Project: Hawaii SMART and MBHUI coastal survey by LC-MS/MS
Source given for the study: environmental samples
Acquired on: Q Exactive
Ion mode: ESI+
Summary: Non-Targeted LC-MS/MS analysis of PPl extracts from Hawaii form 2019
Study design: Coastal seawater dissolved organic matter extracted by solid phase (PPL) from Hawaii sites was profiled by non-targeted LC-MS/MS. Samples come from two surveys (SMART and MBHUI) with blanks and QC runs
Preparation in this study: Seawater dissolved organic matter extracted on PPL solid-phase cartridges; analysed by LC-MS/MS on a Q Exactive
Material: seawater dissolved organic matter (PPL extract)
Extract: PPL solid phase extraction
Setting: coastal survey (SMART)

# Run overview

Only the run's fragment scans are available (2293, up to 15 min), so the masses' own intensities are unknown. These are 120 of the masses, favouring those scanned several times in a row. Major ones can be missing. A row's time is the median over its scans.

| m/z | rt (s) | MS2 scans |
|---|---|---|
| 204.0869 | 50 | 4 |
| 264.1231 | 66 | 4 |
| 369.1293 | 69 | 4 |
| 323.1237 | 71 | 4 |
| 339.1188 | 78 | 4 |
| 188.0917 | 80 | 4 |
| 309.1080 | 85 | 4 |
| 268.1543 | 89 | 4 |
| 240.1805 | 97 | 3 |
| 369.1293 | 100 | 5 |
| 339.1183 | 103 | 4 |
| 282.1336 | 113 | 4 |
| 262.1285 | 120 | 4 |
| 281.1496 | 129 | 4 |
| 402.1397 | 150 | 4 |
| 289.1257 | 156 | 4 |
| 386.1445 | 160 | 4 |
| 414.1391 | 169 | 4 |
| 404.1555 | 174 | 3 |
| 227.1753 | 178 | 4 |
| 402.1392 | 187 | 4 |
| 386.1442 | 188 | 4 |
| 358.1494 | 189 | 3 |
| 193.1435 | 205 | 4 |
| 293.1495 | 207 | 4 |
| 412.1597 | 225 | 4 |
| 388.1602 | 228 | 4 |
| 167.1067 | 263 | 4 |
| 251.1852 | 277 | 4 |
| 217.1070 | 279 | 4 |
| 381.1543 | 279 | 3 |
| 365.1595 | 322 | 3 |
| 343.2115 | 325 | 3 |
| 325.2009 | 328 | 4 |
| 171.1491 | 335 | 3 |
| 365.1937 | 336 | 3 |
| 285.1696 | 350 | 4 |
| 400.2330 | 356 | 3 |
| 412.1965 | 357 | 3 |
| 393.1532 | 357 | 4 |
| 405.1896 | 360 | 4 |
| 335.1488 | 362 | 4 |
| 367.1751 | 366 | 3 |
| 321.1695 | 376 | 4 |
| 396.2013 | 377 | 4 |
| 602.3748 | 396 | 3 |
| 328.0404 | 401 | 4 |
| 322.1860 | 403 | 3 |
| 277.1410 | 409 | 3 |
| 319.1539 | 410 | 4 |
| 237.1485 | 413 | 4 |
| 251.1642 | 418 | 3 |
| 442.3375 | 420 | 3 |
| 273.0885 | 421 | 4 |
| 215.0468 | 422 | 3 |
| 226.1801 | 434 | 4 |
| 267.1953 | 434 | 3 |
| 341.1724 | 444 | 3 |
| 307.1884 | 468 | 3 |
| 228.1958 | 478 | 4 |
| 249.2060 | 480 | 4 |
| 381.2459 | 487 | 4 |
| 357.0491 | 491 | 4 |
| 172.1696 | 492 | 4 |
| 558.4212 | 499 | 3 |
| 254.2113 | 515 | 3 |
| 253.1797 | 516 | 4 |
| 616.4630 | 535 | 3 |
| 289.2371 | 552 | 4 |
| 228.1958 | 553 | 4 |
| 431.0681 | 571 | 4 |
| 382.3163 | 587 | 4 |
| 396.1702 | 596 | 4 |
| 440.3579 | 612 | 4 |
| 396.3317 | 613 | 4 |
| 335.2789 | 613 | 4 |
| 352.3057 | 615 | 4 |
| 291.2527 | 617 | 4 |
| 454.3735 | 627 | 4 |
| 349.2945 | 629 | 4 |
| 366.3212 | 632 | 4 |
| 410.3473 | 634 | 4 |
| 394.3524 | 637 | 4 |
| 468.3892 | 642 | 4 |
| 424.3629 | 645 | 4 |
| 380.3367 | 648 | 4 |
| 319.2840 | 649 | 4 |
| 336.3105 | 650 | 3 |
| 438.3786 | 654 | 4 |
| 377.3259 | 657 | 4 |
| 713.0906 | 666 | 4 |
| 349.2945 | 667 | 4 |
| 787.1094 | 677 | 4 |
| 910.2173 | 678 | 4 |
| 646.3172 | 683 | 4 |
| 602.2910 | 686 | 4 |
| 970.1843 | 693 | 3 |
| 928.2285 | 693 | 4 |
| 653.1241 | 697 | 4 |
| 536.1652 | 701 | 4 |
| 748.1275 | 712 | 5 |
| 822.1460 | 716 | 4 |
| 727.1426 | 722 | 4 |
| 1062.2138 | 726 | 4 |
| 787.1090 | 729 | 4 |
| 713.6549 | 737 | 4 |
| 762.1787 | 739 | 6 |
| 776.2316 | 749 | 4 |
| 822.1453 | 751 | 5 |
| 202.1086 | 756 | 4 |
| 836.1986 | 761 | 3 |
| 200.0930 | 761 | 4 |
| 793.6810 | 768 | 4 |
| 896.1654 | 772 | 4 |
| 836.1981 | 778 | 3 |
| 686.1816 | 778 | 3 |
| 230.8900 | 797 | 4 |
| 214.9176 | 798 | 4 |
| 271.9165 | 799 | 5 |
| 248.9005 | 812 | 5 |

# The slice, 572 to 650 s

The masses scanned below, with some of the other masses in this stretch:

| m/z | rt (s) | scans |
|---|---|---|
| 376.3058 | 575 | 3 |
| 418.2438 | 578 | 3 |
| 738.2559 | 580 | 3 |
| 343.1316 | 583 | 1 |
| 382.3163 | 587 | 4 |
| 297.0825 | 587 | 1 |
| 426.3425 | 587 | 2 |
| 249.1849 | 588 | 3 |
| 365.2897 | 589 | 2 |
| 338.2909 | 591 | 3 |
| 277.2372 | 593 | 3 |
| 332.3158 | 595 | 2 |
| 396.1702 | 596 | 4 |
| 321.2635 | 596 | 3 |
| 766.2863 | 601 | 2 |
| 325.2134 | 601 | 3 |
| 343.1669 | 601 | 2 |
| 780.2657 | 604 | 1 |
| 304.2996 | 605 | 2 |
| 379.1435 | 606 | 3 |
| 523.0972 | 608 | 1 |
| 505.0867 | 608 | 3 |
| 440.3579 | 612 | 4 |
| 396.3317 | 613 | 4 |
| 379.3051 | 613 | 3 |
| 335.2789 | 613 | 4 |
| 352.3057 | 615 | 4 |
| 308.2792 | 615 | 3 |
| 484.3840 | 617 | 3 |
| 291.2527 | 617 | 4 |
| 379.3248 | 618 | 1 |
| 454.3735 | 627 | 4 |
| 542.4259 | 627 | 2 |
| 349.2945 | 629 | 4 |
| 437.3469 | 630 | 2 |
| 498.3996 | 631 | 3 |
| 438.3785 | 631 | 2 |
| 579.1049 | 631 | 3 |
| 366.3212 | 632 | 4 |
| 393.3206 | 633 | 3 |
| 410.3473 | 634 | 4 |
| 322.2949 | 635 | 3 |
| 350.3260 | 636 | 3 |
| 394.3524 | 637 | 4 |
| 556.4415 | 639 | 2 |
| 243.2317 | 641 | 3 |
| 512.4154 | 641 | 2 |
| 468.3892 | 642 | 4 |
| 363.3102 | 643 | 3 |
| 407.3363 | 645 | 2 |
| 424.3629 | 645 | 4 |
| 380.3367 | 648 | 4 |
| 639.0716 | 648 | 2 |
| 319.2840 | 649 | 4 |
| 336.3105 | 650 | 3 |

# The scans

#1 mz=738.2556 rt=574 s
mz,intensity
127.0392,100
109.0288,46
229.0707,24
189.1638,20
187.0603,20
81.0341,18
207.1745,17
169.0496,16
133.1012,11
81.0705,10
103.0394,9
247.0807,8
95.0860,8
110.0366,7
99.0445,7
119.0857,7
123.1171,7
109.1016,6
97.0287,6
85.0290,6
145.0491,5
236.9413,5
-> Fragments with one fitting formula: 133.1012 C10H13+, 127.0392 C6H7O3+, 123.1171 C9H15+, 119.0857 C9H11+, 109.1016 C8H13+, 109.0288 C6H5O2+, 103.0394 C4H7O3+, 99.0445 C5H7O2+, 97.0287 C5H5O2+, 95.0860 C7H11+, 85.0290 C4H5O2+, 81.0705 C6H9+, 81.0341 C5H5O+. Tentative formulas, best first: C41H40NO12+, score 0.20. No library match.

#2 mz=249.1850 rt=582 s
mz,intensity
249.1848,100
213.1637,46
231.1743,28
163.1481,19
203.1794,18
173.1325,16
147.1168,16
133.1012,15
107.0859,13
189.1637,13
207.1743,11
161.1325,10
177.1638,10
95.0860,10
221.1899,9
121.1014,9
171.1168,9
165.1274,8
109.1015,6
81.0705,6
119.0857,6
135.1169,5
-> Composition C16H25O2+; not identified further.
Peaks:
  81.0705 C6H9+ (C10H16O2 lost)
  95.0860 C7H11+ (C9H14O2 lost)
  107.0859 C8H11+ (C8H14O2 lost)
  109.1015 C8H13+ (C8H12O2 lost)
  119.0857 C9H11+ (C7H14O2 lost)
  121.1014 C9H13+ (C7H12O2 lost)
  133.1012 C10H13+ (C6H12O2 lost)
  135.1169 C10H15+ (C6H10O2 lost)
  147.1168 C11H15+ (C5H10O2 lost)
  161.1325 C12H17+ (C4H8O2 lost)
  163.1481 C12H19+ (C4H6O2 lost)
  165.1274 C11H17O+ (C5H8O lost)
  171.1168 C13H15+
  173.1325 C13H17+ (C3H8O2 lost)
  177.1638 C13H21+ (C3H4O2 lost)
  189.1637 C14H21+ (C2H4O2 lost)
  203.1794 C15H23+ (CH2O2 lost)
  207.1743 C14H23O+ (C2H2O lost)
  213.1637 C16H21+ (2 H2O lost)
  221.1899 C15H25O+ (CO lost)
  231.1743 C16H23O+ (H2O lost)
  249.1848 C16H25O2+ precursor

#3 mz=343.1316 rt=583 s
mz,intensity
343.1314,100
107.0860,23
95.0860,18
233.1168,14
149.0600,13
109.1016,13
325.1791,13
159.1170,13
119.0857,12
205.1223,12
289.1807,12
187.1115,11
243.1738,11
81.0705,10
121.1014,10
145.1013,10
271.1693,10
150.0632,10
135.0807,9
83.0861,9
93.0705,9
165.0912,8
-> Fragments with one fitting formula: 159.1170 C12H15+, 145.1013 C11H13+, 135.0807 C9H11O+, 121.1014 C9H13+, 119.0857 C9H11+, 109.1016 C8H13+, 107.0860 C8H11+, 95.0860 C7H11+, 93.0705 C7H9+, 83.0861 C6H11+, 81.0705 C6H9+. Tentative formulas, best first: C18H20ClN4O+, score 0.24. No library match.

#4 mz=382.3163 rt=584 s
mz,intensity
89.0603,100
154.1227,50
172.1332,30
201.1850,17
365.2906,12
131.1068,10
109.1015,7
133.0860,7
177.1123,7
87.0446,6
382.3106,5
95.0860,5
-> Composition C19H44NO6+; not identified further. Class: Organooxygen compounds.
Peaks:
  87.0446 C4H7O2+
  89.0603 C4H9O2+
  95.0860 C7H11+
  109.1015 C8H13+
  131.1068 C7H15O2+
  133.0860 C6H13O3+
  154.1227 C9H16NO+
  172.1332 C9H18NO2+
  177.1123 C8H17O4+
  201.1850 C12H25O2+
  365.2906 C19H41O6+ (NH3 lost)

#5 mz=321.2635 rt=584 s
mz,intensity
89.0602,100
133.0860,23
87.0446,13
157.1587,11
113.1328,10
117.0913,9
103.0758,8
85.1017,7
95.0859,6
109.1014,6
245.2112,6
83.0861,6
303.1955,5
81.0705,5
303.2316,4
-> C17H37O5+; most likely C17H36O5 as [M+H]+. No structure assigned.
Peaks:
  81.0705 C6H9+
  83.0861 C6H11+
  85.1017 C6H13+
  87.0446 C4H7O2+
  95.0859 C7H11+
  103.0758 C5H11O2+
  109.1014 C8H13+
  113.1328 C8H17+
  117.0913 C6H13O2+
  157.1587 C10H21O+ (C7H16O4 lost)
  245.2112 C14H29O3+ (C3H8O2 lost)

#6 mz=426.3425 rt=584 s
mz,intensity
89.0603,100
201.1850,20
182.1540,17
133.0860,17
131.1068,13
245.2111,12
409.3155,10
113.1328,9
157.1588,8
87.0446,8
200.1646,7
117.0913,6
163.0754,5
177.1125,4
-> C21H48NO7+; most likely C21H44O7 as [M+NH4]+. No structure assigned. Class: Organooxygen compounds.
Peaks:
  87.0446 C4H7O2+
  89.0603 C4H9O2+
  113.1328 C8H17+
  117.0913 C6H13O2+
  131.1068 C7H15O2+
  133.0860 C6H13O3+
  157.1588 C10H21O+
  163.0754 C10H11O2+
  177.1125 C8H17O4+
  182.1540 C11H20NO+
  200.1646 C11H22NO2+
  201.1850 C12H25O2+

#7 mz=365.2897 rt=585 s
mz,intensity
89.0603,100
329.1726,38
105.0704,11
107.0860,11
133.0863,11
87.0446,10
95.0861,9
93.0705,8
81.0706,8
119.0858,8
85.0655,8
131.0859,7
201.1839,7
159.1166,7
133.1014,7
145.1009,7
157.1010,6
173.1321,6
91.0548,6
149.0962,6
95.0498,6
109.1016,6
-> Fragments with one fitting formula: 149.0962 C10H13O+, 133.1014 C10H13+, 133.0863 C6H13O3+, 131.0859 C10H11+, 119.0858 C9H11+, 109.1016 C8H13+, 107.0860 C8H11+, 105.0704 C8H9+, 95.0861 C7H11+, 95.0498 C6H7O+, 93.0705 C7H9+, 91.0548 C7H7+, 89.0603 C4H9O2+, 87.0446 C4H7O2+, 85.0655 C5H9O+, 81.0706 C6H9+. Possible markers: 89.0603 (polyethylene glycol unit). Formula: undetermined. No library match.

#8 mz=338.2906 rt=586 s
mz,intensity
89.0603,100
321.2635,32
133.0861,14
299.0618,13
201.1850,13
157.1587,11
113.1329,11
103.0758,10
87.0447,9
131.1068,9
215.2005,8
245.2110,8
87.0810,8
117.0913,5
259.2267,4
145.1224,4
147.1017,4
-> Elutes with scan 5, and together they fit one molecule, C17H36O5, as [M+H]+ there and [M+NH4]+ here. Going by this scan only: Fragments with one fitting formula: 133.0861 C6H13O3+, 131.1068 C7H15O2+, 117.0913 C6H13O2+, 113.1329 C8H17+, 103.0758 C5H11O2+, 89.0603 C4H9O2+, 87.0810 C5H11O+, 87.0447 C4H7O2+. Possible markers: 89.0603 (polyethylene glycol unit). Formula: undetermined. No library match.

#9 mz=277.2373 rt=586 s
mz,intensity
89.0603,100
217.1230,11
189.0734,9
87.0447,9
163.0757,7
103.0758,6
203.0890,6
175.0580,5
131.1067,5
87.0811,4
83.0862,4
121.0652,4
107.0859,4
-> C15H33O4+; most likely C15H32O4 as [M+H]+. No structure assigned. Class: Organooxygen compounds.
Peaks:
  83.0862 C6H11+
  87.0447 C4H7O2+
  87.0811 C5H11O+ (C10H22O3 lost)
  103.0758 C5H11O2+ (C10H22O2 lost)
  107.0859 C8H11+
  131.1067 C7H15O2+ (C8H18O2 lost)

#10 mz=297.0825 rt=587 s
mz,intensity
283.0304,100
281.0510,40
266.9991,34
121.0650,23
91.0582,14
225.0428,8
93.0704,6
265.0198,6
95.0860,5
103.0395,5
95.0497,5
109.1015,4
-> Likely metal adduct ion.

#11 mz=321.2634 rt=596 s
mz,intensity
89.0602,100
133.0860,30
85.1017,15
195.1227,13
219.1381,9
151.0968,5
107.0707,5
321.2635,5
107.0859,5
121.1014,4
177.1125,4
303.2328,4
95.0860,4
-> [M+H]+ of C17H36O5; a weak lead is 2-[2-[2-(2-nonoxyethoxy)ethoxy]ethoxy]ethanol, CCCCCCCCCOCCOCCOCCOCCO or something close to it. Class: Organooxygen compounds.
Structure candidates for C17H36O5 [M+H]+, most likely first:
  0.20 2-[2-[2-(2-nonoxyethoxy)ethoxy]ethoxy]ethanol, CCCCCCCCCOCCOCCOCCOCCO
  0.80 none of these
Peaks:
  85.1017 C6H13+
  95.0860 C7H11+
  107.0707 C4H11O3+
  107.0859 C8H11+
  121.1014 C9H13+
  151.0968 C6H15O4+ (C11H22O lost)
  195.1227 C8H19O5+ (C9H18 lost)
  321.2635 C17H37O5+ precursor

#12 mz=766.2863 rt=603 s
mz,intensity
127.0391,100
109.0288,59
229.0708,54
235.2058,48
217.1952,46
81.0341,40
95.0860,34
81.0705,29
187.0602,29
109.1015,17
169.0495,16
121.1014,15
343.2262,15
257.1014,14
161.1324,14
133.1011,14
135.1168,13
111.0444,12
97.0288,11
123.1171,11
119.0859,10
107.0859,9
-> Fragments with one fitting formula: 135.1168 C10H15+, 133.1011 C10H13+, 127.0391 C6H7O3+, 123.1171 C9H15+, 121.1014 C9H13+, 119.0859 C9H11+, 111.0444 C6H7O2+, 109.1015 C8H13+, 109.0288 C6H5O2+, 107.0859 C8H11+, 97.0288 C5H5O2+, 95.0860 C7H11+, 81.0705 C6H9+, 81.0341 C5H5O+. Formula: undetermined. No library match.

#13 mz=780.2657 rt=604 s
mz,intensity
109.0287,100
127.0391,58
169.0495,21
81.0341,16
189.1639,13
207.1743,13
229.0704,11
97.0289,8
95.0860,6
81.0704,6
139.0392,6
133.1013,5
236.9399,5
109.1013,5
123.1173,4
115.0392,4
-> Fragments with one fitting formula: 139.0392 C7H7O3+, 133.1013 C10H13+, 127.0391 C6H7O3+, 109.0287 C6H5O2+, 97.0289 C5H5O2+, 95.0860 C7H11+, 81.0704 C6H9+, 81.0341 C5H5O+. Formula: undetermined. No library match.

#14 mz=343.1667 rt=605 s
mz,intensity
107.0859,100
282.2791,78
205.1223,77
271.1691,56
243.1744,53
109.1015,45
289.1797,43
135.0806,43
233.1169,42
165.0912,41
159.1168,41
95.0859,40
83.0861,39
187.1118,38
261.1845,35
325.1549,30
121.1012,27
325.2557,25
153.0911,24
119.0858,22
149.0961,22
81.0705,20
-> Ion formula probably C18H28ClO4+. Possibly formed in the source.
Peaks:
  81.0705 C6H9+
  83.0861 C6H11+
  95.0859 C7H11+
  107.0859 C8H11+
  109.1015 C8H13+
  119.0858 C9H11+
  121.1012 C9H13+
  135.0806 C9H11O+
  149.0961 C10H13O+ (C8H15ClO3 lost)
  153.0911 C9H13O2+ (C9H15ClO2 lost)
  159.1168 C12H15+ (C6H13ClO4 lost)
  165.0912 C10H13O2+ (C8H15ClO2 lost)
  187.1118 C13H15O+
  205.1223 C13H17O2+ (C5H11ClO2 lost)
  243.1744 C17H23O+
  271.1691 C18H23O2+
  289.1797 C18H25O3+

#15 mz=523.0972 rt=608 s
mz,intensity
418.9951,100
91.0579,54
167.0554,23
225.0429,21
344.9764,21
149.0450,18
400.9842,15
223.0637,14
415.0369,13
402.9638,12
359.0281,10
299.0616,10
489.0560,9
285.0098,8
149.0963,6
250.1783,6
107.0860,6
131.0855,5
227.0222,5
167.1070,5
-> Likely siloxane background ion.

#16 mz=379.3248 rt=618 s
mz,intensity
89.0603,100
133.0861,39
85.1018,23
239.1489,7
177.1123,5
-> Fragments with one fitting formula: 133.0861 C6H13O3+, 89.0603 C4H9O2+, 85.1018 C6H13+. Possible markers: 133.0861 (polyethylene glycol unit), 89.0603 (polyethylene glycol unit). Formula: undetermined. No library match.

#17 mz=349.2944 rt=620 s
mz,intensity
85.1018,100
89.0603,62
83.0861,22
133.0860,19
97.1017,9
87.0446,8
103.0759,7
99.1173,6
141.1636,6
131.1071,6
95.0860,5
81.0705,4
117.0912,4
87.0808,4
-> C19H41O5+; most likely C19H40O5 as [M+H]+. No structure assigned. Class: Organooxygen compounds.
Structure candidates for C19H40O5 [M+H]+, most likely first:
  0.08 CCCCCCCCCCOCCOCCOCCOCC(C)O (in silico)
  0.03 CCCCCCCCCCOCC(C)OCCOCCOCCO (in silico)
  0.03 CCCCCCCCCCOCCOCCOCCOCCCO (in silico)
  0.86 none of these
Peaks:
  81.0705 C6H9+
  83.0861 C6H11+
  85.1018 C6H13+
  87.0446 C4H7O2+
  87.0808 C5H11O+
  95.0860 C7H11+
  97.1017 C7H13+
  99.1173 C7H15+
  103.0759 C5H11O2+
  117.0912 C6H13O2+
  131.1071 C7H15O2+
  141.1636 C10H21+

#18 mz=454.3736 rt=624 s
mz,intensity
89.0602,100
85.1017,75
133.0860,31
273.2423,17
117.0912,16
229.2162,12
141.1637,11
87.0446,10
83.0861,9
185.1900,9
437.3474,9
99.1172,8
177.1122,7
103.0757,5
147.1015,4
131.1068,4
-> [M+NH4]+ of C23H48O7; a weak lead is CCCCCCCCCCCOCCOCCOCCOCCOCCOCCO or something close to it. Class: Organooxygen compounds.
Peaks:
  83.0861 C6H11+
  85.1017 C6H13+
  87.0446 C4H7O2+
  89.0602 C4H9O2+
  99.1172 C7H15+
  103.0757 C5H11O2+
  117.0912 C6H13O2+
  131.1068 C7H15O2+
  133.0860 C6H13O3+
  141.1637 C10H21+
  147.1015 C7H15O3+
  177.1122 C8H17O4+
  185.1900 C12H25O+
  229.2162 C14H29O2+
  437.3474 C23H49O7+ (NH3 lost)

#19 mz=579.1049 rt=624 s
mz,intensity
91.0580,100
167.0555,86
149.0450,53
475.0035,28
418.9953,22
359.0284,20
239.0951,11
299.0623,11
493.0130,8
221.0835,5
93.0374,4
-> Likely siloxane background ion.

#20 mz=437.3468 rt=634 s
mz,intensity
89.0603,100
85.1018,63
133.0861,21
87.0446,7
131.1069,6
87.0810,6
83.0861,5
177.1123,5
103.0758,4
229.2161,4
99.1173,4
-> Elutes with scan 18, and the two masses fit one molecule, C23H48O7, as [M+NH4]+ there and [M+H]+ here. [M+H]+ of C23H48O7; a weak lead is CCCCCCCCCCCOCCOCCOCCOCCOCCOCCO or something close to it. Class: Organooxygen compounds.
Peaks:
  83.0861 C6H11+
  85.1018 C6H13+
  87.0446 C4H7O2+
  87.0810 C5H11O+
  89.0603 C4H9O2+
  99.1173 C7H15+
  103.0758 C5H11O2+
  131.1069 C7H15O2+
  133.0861 C6H13O3+
  177.1123 C8H17O4+
  229.2161 C14H29O2+

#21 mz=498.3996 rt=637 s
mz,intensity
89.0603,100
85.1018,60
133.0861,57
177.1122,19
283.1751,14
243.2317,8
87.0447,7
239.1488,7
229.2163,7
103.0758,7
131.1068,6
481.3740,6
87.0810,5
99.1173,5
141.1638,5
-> [M+NH4]+ of C25H52O8; a weak lead is CCCCCCCCCCCOCCOCCOCCOCCOCCOCCOCCO or something close to it. Class: Organooxygen compounds.
Peaks:
  85.1018 C6H13+
  87.0447 C4H7O2+
  87.0810 C5H11O+
  89.0603 C4H9O2+
  99.1173 C7H15+
  103.0758 C5H11O2+
  131.1068 C7H15O2+
  133.0861 C6H13O3+
  141.1638 C10H21+
  177.1122 C8H17O4+
  229.2163 C14H29O2+
  239.1488 C10H23O6+
  243.2317 C15H31O2+
  283.1751 C12H27O7+
  481.3740 C25H53O8+ (NH3 lost)

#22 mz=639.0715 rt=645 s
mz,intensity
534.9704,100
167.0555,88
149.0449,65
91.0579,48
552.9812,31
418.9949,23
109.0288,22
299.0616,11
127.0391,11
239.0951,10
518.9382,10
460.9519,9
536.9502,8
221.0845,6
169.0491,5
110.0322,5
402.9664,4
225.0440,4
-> Fragments with one fitting formula: 149.0449 C5H9O5+, 127.0391 C6H7O3+, 109.0288 C6H5O2+. Formula: undetermined. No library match.

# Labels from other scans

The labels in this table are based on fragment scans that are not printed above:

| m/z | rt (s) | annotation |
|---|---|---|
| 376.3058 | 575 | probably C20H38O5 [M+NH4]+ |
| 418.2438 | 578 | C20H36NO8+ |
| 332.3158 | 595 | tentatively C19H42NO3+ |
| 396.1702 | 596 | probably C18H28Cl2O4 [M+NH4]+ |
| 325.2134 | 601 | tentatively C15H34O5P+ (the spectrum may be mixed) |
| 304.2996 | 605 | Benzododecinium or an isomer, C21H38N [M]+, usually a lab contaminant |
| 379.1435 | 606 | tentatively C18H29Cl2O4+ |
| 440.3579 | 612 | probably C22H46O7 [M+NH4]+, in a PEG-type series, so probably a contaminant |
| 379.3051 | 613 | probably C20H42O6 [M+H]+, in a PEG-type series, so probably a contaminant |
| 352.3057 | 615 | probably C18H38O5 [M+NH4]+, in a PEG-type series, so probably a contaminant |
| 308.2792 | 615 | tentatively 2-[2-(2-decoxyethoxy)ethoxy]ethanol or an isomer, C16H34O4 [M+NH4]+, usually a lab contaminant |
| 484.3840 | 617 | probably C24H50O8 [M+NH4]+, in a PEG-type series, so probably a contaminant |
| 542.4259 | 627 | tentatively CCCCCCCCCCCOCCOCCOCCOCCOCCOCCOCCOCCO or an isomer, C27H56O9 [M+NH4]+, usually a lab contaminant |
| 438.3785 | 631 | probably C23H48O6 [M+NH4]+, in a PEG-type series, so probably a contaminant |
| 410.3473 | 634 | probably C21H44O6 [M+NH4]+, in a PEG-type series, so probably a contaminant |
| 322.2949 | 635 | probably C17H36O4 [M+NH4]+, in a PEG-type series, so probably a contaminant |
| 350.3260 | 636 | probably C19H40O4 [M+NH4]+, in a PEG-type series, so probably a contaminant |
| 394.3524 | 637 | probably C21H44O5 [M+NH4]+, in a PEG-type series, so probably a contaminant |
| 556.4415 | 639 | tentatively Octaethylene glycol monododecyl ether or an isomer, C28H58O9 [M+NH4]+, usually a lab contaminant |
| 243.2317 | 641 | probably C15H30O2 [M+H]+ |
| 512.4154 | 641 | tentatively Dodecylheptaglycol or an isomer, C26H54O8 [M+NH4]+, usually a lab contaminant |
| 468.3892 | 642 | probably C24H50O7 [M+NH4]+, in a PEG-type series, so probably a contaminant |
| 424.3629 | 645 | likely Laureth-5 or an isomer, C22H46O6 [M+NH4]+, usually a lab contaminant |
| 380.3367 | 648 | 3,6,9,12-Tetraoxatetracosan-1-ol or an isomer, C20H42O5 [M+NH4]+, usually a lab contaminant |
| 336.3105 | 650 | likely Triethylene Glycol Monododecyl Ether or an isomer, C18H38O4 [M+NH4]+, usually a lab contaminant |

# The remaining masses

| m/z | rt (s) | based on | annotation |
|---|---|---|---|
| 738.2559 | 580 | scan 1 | unlabelled |
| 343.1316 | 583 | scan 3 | unlabelled |
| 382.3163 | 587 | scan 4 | C19H44NO6+ |
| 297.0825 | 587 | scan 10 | probably a metal adduct ion |
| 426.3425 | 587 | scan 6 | probably C21H44O7 [M+NH4]+ |
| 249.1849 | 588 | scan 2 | C16H25O2+ |
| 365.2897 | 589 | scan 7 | unlabelled |
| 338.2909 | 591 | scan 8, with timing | probably [M+NH4]+ of the molecule that gives 321.2635 (C17H36O5), usually a lab contaminant |
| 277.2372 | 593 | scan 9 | probably C15H32O4 [M+H]+ |
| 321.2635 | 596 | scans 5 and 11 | tentatively 2-[2-[2-(2-nonoxyethoxy)ethoxy]ethoxy]ethanol or an isomer, C17H36O5 [M+H]+, usually a lab contaminant |
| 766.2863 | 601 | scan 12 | unlabelled |
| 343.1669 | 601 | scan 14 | tentatively C18H28ClO4+ |
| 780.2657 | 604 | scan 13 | unlabelled |
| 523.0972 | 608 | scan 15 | probably a siloxane background ion |
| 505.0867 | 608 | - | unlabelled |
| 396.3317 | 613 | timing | probably [M+NH4]+ of the molecule that gives 379.3051 (C20H42O6), in a PEG-type series, so probably a contaminant |
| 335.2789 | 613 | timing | probably [M+H]+ of the molecule that gives 352.3057 (C18H38O5), in a PEG-type series, so probably a contaminant |
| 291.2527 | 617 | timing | probably [M+H]+ of the molecule that gives 308.2792 (tentatively 2-[2-(2-decoxyethoxy)ethoxy]ethanol or an isomer), usually a lab contaminant |
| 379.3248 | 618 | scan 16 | unlabelled |
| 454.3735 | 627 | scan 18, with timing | probably [M+NH4]+ of the molecule that gives 437.3469 (tentatively CCCCCCCCCCCOCCOCCOCCOCCOCCOCCO or an isomer), usually a lab contaminant |
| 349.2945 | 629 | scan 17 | probably C19H40O5 [M+H]+ |
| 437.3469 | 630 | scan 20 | tentatively CCCCCCCCCCCOCCOCCOCCOCCOCCOCCO or an isomer, C23H48O7 [M+H]+, usually a lab contaminant |
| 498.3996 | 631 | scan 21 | tentatively CCCCCCCCCCCOCCOCCOCCOCCOCCOCCOCCO or an isomer, C25H52O8 [M+NH4]+, usually a lab contaminant |
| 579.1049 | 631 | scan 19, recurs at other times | probably a siloxane background ion (perhaps background, or a peak's tail) |
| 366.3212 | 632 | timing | probably [M+NH4]+ of the molecule that gives 349.2945 (C19H40O5) |
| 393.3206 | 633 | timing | probably [M+H]+ of the molecule that gives 410.3473 (C21H44O6), in a PEG-type series, so probably a contaminant |
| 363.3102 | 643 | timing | probably [M+H]+ of the molecule that gives 380.3367 (3,6,9,12-Tetraoxatetracosan-1-ol or an isomer), usually a lab contaminant |
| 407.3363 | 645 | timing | probably [M+H]+ of the molecule that gives 424.3629 (likely Laureth-5 or an isomer), usually a lab contaminant |
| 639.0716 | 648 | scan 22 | unlabelled |
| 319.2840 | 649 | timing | probably [M+H]+ of the molecule that gives 336.3105 (likely Triethylene Glycol Monododecyl Ether or an isomer), usually a lab contaminant |

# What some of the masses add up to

- At 596 s, 2 masses probably come from one molecule, tentatively 2-[2-[2-(2-nonoxyethoxy)ethoxy]ethoxy]ethanol or an isomer (C17H36O5), usually a lab contaminant: 321.2635 [M+H]+ and 338.2909 [M+NH4]+.
- At 613 s, 2 masses probably come from one molecule, C20H42O6, in a PEG-type series, so probably a contaminant: 379.3051 [M+H]+ and 396.3317 [M+NH4]+.
- At 615 s, 2 masses probably come from one molecule, C18H38O5, in a PEG-type series, so probably a contaminant: 352.3057 [M+NH4]+ and 335.2789 [M+H]+.
- At 615 s, 2 masses probably come from one molecule, tentatively 2-[2-(2-decoxyethoxy)ethoxy]ethanol or an isomer (C16H34O4), usually a lab contaminant: 308.2792 [M+NH4]+ and 291.2527 [M+H]+.
- At 629 s, 2 masses probably come from one molecule, C19H40O5: 349.2945 [M+H]+ and 366.3212 [M+NH4]+.
- At 630 s, 2 masses probably come from one molecule, tentatively CCCCCCCCCCCOCCOCCOCCOCCOCCOCCO or an isomer (C23H48O7), usually a lab contaminant: 437.3469 [M+H]+ and 454.3735 [M+NH4]+.
- At 634 s, 2 masses probably come from one molecule, C21H44O6, in a PEG-type series, so probably a contaminant: 410.3473 [M+NH4]+ and 393.3206 [M+H]+.
- At 645 s, 2 masses probably come from one molecule, likely Laureth-5 or an isomer (C22H46O6), usually a lab contaminant: 424.3629 [M+NH4]+ and 407.3363 [M+H]+.
- At 648 s, 2 masses probably come from one molecule, 3,6,9,12-Tetraoxatetracosan-1-ol or an isomer (C20H42O5), usually a lab contaminant: 380.3367 [M+NH4]+ and 363.3102 [M+H]+.
- At 650 s, 2 masses probably come from one molecule, likely Triethylene Glycol Monododecyl Ether or an isomer (C18H38O4), usually a lab contaminant: 336.3105 [M+NH4]+ and 319.2840 [M+H]+.